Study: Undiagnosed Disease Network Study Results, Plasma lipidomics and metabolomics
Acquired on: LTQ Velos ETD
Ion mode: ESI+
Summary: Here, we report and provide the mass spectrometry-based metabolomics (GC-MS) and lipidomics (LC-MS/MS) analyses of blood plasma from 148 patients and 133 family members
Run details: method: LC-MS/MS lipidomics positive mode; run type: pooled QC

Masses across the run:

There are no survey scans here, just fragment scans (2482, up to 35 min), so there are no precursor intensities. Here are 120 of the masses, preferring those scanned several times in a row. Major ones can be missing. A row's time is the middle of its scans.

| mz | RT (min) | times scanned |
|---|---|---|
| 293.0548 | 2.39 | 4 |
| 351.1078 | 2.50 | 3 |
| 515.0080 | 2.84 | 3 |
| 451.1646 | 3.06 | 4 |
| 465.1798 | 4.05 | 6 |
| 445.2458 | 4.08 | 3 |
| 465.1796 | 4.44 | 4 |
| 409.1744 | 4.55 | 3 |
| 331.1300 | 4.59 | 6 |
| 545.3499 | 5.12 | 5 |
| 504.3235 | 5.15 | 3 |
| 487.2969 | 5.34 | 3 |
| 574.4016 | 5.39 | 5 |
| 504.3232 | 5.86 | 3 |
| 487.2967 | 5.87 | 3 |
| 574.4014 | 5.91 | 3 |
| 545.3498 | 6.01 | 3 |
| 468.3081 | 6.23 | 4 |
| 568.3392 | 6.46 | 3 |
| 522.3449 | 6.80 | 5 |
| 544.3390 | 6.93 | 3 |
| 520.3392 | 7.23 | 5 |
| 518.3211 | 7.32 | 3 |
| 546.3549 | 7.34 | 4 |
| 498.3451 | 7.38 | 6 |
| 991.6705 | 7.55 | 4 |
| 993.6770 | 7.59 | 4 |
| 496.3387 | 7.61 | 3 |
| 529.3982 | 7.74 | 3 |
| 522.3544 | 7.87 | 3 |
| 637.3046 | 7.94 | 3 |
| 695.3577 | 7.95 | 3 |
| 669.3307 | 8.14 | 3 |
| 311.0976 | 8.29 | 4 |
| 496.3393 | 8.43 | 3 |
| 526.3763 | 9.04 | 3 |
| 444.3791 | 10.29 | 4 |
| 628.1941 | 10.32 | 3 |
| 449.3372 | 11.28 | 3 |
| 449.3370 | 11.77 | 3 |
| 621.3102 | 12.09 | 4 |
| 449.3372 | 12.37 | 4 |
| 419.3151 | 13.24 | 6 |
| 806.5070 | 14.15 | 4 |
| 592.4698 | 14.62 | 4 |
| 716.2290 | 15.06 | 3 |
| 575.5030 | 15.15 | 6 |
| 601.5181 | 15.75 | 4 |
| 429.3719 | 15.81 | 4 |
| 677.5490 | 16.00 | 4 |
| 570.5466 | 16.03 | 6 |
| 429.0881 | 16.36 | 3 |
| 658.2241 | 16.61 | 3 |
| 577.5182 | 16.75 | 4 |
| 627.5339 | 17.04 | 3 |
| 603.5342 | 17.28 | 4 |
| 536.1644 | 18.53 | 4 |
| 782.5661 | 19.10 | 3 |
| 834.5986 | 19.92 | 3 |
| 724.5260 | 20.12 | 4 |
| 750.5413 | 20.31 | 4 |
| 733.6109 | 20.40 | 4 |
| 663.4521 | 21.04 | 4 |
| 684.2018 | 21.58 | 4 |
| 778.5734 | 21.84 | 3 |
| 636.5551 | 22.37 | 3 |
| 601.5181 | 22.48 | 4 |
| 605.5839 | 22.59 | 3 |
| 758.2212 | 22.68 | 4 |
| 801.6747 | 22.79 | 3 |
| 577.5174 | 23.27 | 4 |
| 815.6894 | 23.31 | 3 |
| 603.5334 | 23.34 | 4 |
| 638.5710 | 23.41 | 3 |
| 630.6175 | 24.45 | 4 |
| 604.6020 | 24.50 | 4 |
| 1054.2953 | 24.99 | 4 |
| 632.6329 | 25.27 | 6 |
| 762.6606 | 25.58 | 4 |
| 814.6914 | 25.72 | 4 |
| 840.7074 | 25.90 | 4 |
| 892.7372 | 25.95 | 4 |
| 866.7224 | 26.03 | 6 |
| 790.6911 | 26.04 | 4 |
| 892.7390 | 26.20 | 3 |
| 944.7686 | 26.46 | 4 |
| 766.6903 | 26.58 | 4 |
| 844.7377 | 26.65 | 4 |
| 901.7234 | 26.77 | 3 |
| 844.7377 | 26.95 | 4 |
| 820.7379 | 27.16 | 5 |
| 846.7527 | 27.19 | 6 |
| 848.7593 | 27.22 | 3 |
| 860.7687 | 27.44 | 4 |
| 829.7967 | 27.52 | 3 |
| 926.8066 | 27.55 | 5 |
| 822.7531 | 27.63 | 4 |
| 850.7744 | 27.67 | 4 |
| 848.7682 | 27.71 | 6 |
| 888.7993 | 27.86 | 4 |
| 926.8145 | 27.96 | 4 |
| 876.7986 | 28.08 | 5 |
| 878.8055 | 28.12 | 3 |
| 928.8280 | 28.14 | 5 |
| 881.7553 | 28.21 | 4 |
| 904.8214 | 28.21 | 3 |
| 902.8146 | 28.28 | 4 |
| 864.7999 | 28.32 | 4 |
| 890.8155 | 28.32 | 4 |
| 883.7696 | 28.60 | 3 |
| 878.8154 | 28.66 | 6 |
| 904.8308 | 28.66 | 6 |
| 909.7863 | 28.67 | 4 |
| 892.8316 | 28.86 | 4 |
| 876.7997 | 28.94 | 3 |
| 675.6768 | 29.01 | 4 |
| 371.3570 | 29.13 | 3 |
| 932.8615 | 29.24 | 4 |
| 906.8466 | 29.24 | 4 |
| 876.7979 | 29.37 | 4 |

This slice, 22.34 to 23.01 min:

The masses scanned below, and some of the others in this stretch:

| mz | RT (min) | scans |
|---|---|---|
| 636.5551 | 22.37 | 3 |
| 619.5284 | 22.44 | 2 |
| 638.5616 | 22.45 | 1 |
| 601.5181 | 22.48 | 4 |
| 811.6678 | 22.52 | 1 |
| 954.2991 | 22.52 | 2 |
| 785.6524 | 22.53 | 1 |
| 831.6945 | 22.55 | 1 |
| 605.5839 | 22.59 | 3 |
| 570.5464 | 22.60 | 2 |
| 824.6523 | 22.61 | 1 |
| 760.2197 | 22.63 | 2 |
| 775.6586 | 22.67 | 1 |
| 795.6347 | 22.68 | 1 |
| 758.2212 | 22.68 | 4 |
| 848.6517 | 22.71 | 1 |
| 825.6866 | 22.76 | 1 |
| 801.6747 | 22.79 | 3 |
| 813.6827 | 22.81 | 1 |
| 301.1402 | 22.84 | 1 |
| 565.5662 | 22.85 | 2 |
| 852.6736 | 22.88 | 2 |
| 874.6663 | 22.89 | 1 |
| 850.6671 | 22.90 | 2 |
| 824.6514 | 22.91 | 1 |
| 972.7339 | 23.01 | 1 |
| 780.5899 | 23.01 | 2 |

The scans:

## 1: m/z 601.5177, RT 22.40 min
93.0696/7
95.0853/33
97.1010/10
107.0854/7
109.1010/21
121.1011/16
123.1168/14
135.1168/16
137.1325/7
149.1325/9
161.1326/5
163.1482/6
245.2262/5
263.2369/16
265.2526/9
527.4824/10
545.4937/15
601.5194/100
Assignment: Tentative composition C39H69O4+. Confidence 0.85.
Fragment ions:
- 93.0696: C7H9+
- 95.0853: C7H11+
- 97.1010: C7H13+
- 107.0854: C8H11+
- 109.1010: C8H13+
- 121.1011: C9H13+
- 123.1168: C9H15+
- 135.1168: C10H15+
- 137.1325: C10H17+
- 149.1325: C11H17+
- 161.1326: C12H17+
- 163.1482: C12H19+
- 245.2262: C18H29+
- 263.2369: C18H31O+
- 265.2526: C18H33O+
- 527.4824: C36H63O2+ (loss of C3H6O2)
- 545.4937: C36H65O3+ (loss of C3H4O)
- 601.5194: precursor

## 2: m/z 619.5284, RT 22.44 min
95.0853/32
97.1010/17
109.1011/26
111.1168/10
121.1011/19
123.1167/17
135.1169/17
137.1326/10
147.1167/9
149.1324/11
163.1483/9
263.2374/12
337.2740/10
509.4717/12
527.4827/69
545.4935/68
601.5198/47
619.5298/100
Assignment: Likely formula C39H70O5 ([M+H]+, ion C39H71O5+). Confidence 0.85.
Fragment ions:
- 95.0853: C7H11+
- 97.1010: C7H13+
- 109.1011: C8H13+
- 111.1168: C8H15+
- 121.1011: C9H13+
- 123.1167: C9H15+
- 135.1169: C10H15+
- 137.1326: C10H17+
- 147.1167: C11H15+
- 149.1324: C11H17+
- 163.1483: C12H19+
- 263.2374: C18H31O+
- 337.2740: C21H37O3+
- 509.4717: C36H61O+
- 527.4827: C36H63O2+ (loss of C3H8O3)
- 545.4935: C36H65O3+ (loss of C3H6O2)
- 601.5198: C39H69O4+ (loss of H2O)
- 619.5298: precursor

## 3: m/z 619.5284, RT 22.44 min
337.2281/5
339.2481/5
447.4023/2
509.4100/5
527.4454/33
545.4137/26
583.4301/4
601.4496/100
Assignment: The ion is C39H71O5+. A better scan would help confirm this. Some main peaks are unassigned, so the spectrum may be mixed.

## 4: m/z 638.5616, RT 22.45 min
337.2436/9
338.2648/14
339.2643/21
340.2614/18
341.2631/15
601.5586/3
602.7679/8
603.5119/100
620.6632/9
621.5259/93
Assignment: Tentative composition C39H74NO5+. The selected precursor is its M+2 isotope peak.

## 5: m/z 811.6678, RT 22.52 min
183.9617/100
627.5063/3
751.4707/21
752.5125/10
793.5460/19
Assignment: Tentative composition C47H92N2O6P+. A better scan would help confirm this. Some main peaks are unassigned, so the spectrum may be mixed.

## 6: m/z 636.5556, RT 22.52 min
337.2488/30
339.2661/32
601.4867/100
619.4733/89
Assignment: Comes out with scan 2, and together they fit one molecule, C39H70O5, as [M+H]+ there and [M+NH4]+ here. So this ion is probably C39H74NO5+.

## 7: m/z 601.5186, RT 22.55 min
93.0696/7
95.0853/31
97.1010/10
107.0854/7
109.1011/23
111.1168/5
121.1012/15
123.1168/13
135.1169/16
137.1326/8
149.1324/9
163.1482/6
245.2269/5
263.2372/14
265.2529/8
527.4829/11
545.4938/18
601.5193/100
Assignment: Comes out with scan 2, and the two masses fit one molecule, C39H70O5, as [M+H]+ there and [M+H-H2O]+ here. That would make the ion C39H69O4+.
Fragment ions:
- 93.0696: C7H9+
- 95.0853: C7H11+
- 97.1010: C7H13+
- 107.0854: C8H11+
- 109.1011: C8H13+
- 111.1168: C8H15+
- 121.1012: C9H13+
- 123.1168: C9H15+
- 135.1169: C10H15+
- 137.1326: C10H17+
- 149.1324: C11H17+
- 163.1482: C12H19+
- 245.2269: C18H29+
- 263.2372: C18H31O+
- 265.2529: C18H33O+
- 527.4829: C36H63O2+ (loss of C3H6O2)
- 545.4938: C36H65O3+ (loss of C3H4O)
- 601.5193: precursor

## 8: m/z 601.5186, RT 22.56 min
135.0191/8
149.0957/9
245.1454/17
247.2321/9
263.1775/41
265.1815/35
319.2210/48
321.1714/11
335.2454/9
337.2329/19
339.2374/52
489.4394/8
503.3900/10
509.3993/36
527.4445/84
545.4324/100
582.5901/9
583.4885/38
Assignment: Elutes with scan 2, and the two masses fit one molecule, C39H70O5, as [M+H]+ there and [M+H-H2O]+ here. That would make the ion C39H69O4+.

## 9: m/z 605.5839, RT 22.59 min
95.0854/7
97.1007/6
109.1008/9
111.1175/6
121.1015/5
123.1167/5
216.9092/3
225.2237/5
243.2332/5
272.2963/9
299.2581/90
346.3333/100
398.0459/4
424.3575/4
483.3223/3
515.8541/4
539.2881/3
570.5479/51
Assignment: Mass differences fit H2O + NH3 to 570.5479. By mass alone: 123.1167 C9H15+, 109.1008 C8H13+, 97.1007 C7H13+, 95.0854 C7H11+.

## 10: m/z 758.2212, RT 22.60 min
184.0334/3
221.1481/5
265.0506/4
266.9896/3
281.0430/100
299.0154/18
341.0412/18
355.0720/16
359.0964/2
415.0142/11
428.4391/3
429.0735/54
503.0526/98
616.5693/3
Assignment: Reads as siloxane background ion. A better scan would help confirm this. Confidence 0.93.

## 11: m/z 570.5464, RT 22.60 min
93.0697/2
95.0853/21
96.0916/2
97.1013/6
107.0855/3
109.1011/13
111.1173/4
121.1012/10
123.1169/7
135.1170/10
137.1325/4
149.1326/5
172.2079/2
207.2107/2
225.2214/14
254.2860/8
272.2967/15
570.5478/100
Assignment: Tentative composition C35H72NO4+. A better scan would help confirm this. Confidence 0.68.
Fragment ions:
- 93.0697: C7H9+
- 95.0853: C7H11+
- 97.1013: C7H13+
- 107.0855: C8H11+
- 109.1011: C8H13+
- 111.1173: C8H15+
- 121.1012: C9H13+
- 123.1169: C9H15+
- 135.1170: C10H15+
- 137.1325: C10H17+
- 149.1326: C11H17+
- 207.2107: C15H27+
- 225.2214: C15H29O+
- 570.5478: precursor

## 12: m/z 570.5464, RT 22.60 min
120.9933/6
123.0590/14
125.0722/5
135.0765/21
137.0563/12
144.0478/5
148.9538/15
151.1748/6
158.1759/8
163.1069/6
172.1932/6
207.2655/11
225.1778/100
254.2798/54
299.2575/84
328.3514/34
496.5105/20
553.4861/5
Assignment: Tentative composition C35H72NO4+. A better scan would help confirm this.

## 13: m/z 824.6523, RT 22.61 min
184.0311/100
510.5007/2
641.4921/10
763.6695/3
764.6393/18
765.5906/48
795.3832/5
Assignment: Likely formula C48H90NO7P ([M+H]+, ion C48H91NO7P+). Confidence 0.86. Likely class: Glycerophospholipids. A better scan would help confirm this.
Fragment ions:
- 641.4921: C37H70O6P+ (loss of C11H21NO)

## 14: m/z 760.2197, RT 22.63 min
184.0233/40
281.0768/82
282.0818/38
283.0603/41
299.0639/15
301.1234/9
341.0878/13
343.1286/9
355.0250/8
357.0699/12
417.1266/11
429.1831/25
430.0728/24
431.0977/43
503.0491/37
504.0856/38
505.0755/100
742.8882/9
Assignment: Reads as siloxane background ion. A better scan would help confirm this. Confidence 0.93.

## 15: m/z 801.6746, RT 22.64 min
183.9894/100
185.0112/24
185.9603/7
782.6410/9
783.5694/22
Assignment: Tentative composition C46H92N2O6P+. The selected precursor is its M+2 isotope peak.

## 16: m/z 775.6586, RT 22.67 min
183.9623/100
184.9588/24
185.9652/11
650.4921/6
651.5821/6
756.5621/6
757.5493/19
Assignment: Tentative composition C44H90N2O6P+. The selected precursor is its M+2 isotope peak.

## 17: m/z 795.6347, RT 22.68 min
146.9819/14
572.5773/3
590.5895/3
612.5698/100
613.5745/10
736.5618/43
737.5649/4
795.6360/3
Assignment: Likely formula C44H89N2O6P ([M+Na]+, ion C44H89N2NaO6P+). Confidence 0.78. Likely class: Sphingolipids.
Fragment ions:
- 146.9819: C2H5NaO4P+
- 736.5618: C41H80NNaO6P+ (loss of C3H9N)
- 795.6360: precursor

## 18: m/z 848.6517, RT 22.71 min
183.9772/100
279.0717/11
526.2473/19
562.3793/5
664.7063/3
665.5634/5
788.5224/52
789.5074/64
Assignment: Tentative composition C50H91NO7P+. A better scan would help confirm this. Some main peaks are unassigned, so the spectrum may be mixed.

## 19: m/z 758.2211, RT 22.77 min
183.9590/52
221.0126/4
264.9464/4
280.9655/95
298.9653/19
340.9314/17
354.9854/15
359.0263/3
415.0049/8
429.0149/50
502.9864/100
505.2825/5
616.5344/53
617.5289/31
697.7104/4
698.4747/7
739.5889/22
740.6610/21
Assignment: Reads as siloxane background ion. A better scan would help confirm this. Confidence 0.93.

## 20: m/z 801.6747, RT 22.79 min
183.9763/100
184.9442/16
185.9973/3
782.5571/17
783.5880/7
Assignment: Tentative composition C46H92N2O6P+. The selected precursor is its M+2 isotope peak.

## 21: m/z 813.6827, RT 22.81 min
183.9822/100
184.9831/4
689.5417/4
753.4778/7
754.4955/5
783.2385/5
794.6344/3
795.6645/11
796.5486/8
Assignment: The ion is C47H94N2O6P+. A better scan would help confirm this. Some main peaks are unassigned, so the spectrum may be mixed.

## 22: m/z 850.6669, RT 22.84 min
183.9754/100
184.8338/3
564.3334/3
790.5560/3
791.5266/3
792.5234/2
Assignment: Tentative composition C50H93NO7P+. A better scan would help confirm this.

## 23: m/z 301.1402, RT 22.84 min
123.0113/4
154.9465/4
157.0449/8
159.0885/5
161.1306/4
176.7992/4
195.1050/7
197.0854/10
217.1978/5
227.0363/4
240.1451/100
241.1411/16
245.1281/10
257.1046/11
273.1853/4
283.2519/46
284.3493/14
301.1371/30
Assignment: Tentative composition C16H22NaO4+. A better scan would help confirm this.

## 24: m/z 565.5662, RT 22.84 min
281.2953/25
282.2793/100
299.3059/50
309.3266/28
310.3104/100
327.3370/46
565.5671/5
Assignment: Likely N-[2-(hexadecanoylamino)ethyl]octadecanamide, CCCCCCCCCCCCCCCCCC(=O)NCCNC(=O)CCCCCCCCCCCCCCC or a close isomer (C36H72N2O2, [M+H]+). Confidence 0.73.
Fragment ions:
- 281.2953: C18H37N2+
- 282.2793: C18H36NO+
- 299.3059: C18H39N2O+
- 309.3266: C20H41N2+
- 310.3104: C20H40NO+
- 327.3370: C20H43N2O+
- 565.5671: precursor

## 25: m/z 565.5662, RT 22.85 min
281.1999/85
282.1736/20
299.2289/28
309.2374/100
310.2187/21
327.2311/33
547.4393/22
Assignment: The ion is C36H73N2O2+. A better scan would help confirm this. Some main peaks are unassigned, so the spectrum may be mixed.

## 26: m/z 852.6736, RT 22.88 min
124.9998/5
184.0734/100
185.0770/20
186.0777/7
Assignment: Likely the lipid PC O-42:5 (C50H92NO7P, [M+H]+). The selected precursor is its M+2 isotope peak. Confidence 0.76.

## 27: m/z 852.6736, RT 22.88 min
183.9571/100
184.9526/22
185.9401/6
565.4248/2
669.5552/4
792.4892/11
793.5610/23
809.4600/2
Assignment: Tentative composition C50H93NO7P+. The selected precursor is its M+2 isotope peak.

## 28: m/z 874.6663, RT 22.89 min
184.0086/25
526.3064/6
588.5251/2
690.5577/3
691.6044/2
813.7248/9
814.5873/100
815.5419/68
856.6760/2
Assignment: Tentative composition C52H93NO7P+. A better scan would help confirm this. Confidence 0.82.
Fragment ions:
- 814.5873: C49H83O7P+•

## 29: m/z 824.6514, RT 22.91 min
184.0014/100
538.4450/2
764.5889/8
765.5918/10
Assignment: Likely formula C48H90NO7P ([M+H]+, ion C48H91NO7P+). A better scan would help confirm this. Confidence 0.75.
Fragment ions:
- 184.0014: C3H7NO6P+

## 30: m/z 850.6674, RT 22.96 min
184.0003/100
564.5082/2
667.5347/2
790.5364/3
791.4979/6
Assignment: Likely the lipid PC 42:3 (C50H94NO8P, [M+H-H2O]+). A better scan would help confirm this. Confidence 0.71.
Fragment ions:
- 184.0003: C3H7NO6P+

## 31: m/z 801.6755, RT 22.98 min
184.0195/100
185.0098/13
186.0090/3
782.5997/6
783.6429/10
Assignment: Tentative composition C46H92N2O6P+. The selected precursor is its M+2 isotope peak.

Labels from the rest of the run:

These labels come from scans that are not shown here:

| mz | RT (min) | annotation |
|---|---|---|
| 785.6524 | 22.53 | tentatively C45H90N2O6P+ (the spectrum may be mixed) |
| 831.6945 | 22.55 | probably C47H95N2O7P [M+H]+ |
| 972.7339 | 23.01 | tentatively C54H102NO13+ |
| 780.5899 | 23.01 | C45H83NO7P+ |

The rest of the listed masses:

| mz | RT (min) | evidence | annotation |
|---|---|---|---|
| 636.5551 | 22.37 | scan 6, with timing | probably [M+NH4]+ of the molecule that gives 619.5284 (C39H70O5) |
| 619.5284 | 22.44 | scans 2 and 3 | probably C39H70O5 [M+H]+ |
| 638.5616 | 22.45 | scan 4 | perhaps an isotope peak of C39H74NO5+ |
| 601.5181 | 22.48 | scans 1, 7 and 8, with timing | probably [M+H-H2O]+ of the molecule that gives 619.5284 (C39H70O5) |
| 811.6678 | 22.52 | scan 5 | tentatively C47H92N2O6P+ (the spectrum may be mixed) |
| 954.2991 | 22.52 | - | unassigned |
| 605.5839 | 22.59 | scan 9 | unassigned |
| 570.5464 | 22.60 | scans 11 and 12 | tentatively C35H72NO4+ |
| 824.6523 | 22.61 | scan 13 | probably C48H90NO7P [M+H]+ |
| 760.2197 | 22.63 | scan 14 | probably a siloxane background ion |
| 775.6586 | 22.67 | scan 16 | perhaps an isotope peak of C44H90N2O6P+ |
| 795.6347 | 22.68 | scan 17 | probably C44H89N2O6P [M+Na]+ |
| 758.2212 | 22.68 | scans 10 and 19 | probably a siloxane background ion |
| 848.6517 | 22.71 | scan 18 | tentatively C50H91NO7P+ (the spectrum may be mixed) |
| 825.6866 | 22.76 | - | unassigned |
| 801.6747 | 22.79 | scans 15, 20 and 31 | perhaps an isotope peak of C46H92N2O6P+ |
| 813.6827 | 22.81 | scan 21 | probably C47H94N2O6P+ (the spectrum may be mixed) |
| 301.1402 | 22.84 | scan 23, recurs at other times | tentatively C16H22NaO4+ (perhaps background, or a peak's tail) |
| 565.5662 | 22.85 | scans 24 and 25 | likely N-[2-(hexadecanoylamino)ethyl]octadecanamide or an isomer, C36H72N2O2 [M+H]+, usually a lab contaminant |
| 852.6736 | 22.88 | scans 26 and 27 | perhaps an isotope peak of C50H93NO7P+ |
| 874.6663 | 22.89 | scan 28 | tentatively C52H93NO7P+ |
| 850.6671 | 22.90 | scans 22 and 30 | likely PC 42:3, C50H94NO8P [M+H-H2O]+ |
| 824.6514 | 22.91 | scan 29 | probably C48H90NO7P [M+H]+ |

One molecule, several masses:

- At 22.44 min, 3 masses probably come from one molecule, C39H70O5: 619.5284 [M+H]+, 636.5551 [M+NH4]+ and 601.5181 [M+H-H2O]+.